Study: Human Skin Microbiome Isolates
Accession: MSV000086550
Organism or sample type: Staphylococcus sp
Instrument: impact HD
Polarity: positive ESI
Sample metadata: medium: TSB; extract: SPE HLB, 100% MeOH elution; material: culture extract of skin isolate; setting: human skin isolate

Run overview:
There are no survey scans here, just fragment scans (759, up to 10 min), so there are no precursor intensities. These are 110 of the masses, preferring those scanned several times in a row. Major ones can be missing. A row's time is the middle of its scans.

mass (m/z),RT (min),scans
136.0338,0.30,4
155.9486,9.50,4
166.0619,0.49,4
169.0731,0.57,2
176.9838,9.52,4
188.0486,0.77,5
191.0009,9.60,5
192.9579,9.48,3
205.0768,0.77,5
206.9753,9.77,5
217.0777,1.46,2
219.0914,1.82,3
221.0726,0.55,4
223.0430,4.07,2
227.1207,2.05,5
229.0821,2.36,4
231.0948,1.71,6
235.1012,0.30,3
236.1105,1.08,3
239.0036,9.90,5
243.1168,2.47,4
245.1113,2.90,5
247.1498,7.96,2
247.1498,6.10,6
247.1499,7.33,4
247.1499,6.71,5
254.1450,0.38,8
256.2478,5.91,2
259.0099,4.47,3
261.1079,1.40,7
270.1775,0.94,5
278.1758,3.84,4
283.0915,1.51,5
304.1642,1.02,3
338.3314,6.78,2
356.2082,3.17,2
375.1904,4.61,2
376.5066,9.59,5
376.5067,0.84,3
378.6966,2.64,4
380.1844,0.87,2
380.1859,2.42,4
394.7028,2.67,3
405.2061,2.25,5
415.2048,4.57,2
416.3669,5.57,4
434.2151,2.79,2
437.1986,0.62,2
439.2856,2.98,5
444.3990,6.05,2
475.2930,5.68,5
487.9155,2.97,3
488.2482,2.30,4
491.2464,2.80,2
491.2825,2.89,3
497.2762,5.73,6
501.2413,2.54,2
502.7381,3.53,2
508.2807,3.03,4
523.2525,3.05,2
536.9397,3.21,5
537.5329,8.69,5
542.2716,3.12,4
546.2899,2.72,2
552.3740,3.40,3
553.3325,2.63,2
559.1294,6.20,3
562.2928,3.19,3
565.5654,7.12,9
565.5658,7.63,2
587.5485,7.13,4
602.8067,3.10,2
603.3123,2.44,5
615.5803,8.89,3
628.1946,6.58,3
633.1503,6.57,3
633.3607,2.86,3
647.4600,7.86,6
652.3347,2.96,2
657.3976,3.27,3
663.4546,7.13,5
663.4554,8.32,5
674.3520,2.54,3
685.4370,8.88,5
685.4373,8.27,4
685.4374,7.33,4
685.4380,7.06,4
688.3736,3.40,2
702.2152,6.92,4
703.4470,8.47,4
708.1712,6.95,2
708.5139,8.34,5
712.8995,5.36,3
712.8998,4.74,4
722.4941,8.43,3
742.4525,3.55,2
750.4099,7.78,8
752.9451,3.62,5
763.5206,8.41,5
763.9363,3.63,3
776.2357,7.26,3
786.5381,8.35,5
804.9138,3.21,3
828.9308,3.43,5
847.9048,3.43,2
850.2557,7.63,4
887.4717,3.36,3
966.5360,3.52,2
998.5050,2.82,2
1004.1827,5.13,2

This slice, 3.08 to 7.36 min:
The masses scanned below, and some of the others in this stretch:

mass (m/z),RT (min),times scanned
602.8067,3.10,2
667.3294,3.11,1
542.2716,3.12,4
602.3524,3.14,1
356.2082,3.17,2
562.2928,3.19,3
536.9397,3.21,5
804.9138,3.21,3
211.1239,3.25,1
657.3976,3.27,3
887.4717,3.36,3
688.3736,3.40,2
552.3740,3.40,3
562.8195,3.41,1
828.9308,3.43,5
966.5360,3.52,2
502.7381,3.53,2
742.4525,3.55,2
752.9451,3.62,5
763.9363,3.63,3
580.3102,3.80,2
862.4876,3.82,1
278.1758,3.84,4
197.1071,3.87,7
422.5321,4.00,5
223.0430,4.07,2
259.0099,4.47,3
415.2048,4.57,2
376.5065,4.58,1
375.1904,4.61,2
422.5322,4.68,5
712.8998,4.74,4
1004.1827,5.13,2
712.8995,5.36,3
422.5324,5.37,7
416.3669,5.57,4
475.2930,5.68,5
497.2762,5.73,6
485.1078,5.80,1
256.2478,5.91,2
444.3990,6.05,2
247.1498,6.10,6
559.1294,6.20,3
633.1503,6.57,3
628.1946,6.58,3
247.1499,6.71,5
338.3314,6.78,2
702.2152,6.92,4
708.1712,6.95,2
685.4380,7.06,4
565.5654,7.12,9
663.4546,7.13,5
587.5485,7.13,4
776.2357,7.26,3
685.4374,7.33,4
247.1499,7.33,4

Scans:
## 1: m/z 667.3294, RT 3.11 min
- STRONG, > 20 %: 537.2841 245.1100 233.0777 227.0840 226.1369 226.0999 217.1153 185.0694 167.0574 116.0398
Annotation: Unassigned.

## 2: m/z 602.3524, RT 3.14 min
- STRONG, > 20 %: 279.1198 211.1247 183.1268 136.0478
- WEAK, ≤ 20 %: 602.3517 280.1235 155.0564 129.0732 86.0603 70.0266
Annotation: Fragments with one fitting formula: 86.0603 C4H8NO+.

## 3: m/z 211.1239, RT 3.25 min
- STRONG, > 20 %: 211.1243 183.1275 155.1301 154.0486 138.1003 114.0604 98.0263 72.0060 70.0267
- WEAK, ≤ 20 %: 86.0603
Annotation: Neutral losses: CO to 183.1275.

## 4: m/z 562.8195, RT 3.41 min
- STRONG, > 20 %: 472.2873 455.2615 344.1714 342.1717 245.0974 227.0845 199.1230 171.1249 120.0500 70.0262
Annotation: Unassigned.

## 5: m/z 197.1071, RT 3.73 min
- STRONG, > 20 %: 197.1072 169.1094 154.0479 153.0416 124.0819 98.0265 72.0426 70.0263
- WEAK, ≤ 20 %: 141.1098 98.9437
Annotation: Unknown.

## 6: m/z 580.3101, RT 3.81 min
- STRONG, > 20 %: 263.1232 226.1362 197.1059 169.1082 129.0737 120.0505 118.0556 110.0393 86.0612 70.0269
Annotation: Fragments with one fitting formula: 169.1082 C7H13N4O+.

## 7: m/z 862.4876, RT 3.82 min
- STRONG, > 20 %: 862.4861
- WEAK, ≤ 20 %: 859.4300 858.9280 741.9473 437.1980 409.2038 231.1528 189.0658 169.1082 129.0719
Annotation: Fragments with one fitting formula: 169.1082 C7H13N4O+.

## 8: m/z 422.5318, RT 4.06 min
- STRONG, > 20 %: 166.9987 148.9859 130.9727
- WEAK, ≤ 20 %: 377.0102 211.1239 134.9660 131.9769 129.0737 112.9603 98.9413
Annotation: Reads as inorganic or metal-containing ion.

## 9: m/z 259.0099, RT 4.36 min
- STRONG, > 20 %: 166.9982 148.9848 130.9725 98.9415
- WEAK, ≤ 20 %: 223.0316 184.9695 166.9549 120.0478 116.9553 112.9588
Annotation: Reads as inorganic or metal-containing ion. A better scan would help confirm this.

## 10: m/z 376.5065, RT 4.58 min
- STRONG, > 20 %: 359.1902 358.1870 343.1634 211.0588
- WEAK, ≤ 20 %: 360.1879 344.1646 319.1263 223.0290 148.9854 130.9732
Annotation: Reads as inorganic or metal-containing ion. A better scan would help confirm this.

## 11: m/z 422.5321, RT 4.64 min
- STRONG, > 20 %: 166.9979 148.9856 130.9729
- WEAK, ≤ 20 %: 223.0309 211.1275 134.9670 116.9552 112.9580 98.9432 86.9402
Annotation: Reads as inorganic or metal-containing ion.

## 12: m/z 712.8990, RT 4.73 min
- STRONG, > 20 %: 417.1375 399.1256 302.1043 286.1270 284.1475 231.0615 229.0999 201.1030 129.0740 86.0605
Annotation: Fragments with one fitting formula: 86.0605 C4H8NO+.

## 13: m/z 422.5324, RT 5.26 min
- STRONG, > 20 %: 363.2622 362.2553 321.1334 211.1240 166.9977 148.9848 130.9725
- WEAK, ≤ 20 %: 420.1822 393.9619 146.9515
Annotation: Reads as inorganic or metal-containing ion. A better scan would help confirm this.

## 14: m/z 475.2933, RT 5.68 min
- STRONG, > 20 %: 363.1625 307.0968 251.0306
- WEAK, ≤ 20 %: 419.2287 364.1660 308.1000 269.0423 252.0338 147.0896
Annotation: Ion formula probably C26H35N8O+. Another ion of the same compound would help confirm this. Much of the strong signal is not assigned to this ion.

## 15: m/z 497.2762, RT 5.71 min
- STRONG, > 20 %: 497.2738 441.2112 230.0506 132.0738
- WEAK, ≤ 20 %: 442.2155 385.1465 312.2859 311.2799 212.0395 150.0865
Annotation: Ion formula probably C26H34N8NaO+. A better scan would help confirm this.

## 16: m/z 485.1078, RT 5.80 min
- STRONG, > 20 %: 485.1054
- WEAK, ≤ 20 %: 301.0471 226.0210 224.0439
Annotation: Reads as siloxane background ion. A better scan would help confirm this.

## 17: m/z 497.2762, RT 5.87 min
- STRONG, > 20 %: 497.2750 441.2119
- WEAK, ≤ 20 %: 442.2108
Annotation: Ion formula probably C27H37N4O5+. A better scan would help confirm this.

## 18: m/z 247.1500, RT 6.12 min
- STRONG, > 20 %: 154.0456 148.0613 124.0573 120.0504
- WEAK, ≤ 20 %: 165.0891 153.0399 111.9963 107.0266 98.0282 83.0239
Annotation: Unassigned.

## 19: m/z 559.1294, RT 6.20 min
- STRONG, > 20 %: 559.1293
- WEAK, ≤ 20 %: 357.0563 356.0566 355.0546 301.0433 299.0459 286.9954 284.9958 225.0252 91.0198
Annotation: Ion formula probably C26H25ClN6NaO3S+. A better scan would help confirm this.
Structure candidates for C26H25ClN6O3S [M+Na]+, most likely first: N#CCCN(C1CCCC1)S(=O)(=O)c1ccc(Nc2ncc3c(n2)-c2ccc(Cl)cc2NC(=O)C3)cc1 8%; [C-]#[N+]CCN(C1CCCC1)S(=O)(=O)c1ccc(Nc2ncc3c(n2)-c2ccc(Cl)cc2NC(=O)C3)cc1 3%; other 89%

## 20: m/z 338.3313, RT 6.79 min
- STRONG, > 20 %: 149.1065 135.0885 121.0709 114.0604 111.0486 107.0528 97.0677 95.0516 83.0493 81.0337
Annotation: Fragments with one fitting formula: 83.0493 C5H7O+, 81.0337 C5H5O+.

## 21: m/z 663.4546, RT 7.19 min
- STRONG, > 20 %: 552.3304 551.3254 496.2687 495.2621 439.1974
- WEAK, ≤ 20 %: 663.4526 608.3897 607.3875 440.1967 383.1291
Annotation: The ion is C42H64O4P+. A better scan would help confirm this.

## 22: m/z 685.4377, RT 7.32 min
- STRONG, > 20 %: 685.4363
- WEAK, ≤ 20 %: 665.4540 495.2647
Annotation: Ion formula probably C42H63NaO4P+. Another ion of the same compound would help confirm this.

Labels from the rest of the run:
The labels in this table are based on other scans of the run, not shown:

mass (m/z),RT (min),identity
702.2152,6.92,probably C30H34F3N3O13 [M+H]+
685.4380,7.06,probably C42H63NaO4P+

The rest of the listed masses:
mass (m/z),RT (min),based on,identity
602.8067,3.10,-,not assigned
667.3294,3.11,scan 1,not assigned
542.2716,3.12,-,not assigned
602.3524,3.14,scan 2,not assigned
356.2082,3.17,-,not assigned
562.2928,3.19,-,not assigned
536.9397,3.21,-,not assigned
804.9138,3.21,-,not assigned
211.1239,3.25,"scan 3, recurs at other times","not assigned (perhaps background, or a peak's tail)"
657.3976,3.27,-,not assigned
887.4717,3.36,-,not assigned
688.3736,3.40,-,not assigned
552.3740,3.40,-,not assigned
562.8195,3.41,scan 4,not assigned
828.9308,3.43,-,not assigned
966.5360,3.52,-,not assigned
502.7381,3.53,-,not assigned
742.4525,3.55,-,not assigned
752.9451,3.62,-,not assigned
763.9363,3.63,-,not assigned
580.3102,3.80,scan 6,not assigned
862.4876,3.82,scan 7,not assigned
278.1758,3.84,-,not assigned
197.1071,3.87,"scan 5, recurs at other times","not assigned (perhaps background, or a peak's tail)"
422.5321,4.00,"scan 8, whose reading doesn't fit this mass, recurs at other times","not assigned (perhaps background, or a peak's tail)"
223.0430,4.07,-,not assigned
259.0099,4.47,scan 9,probably an inorganic or metal-containing ion
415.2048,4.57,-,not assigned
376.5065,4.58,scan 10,probably an inorganic or metal-containing ion
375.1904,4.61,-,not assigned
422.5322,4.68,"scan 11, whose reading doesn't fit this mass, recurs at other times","not assigned (perhaps background, or a peak's tail)"
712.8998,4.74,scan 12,not assigned
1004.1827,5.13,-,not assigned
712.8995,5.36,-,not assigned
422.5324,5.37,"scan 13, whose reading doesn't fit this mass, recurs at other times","not assigned (perhaps background, or a peak's tail)"
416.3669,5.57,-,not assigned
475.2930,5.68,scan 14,tentatively C26H35N8O+ (the spectrum may be mixed)
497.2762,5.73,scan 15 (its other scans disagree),tentatively C26H34N8NaO+
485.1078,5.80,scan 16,probably a siloxane background ion
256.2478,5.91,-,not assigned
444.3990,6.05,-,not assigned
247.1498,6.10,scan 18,not assigned
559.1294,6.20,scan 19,tentatively C26H25ClN6NaO3S+
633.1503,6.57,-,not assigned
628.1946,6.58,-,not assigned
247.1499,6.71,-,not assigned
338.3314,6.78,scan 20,not assigned
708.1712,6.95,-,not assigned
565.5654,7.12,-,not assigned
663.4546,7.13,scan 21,probably C42H64O4P+
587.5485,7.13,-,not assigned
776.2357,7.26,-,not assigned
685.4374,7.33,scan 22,tentatively C42H63NaO4P+
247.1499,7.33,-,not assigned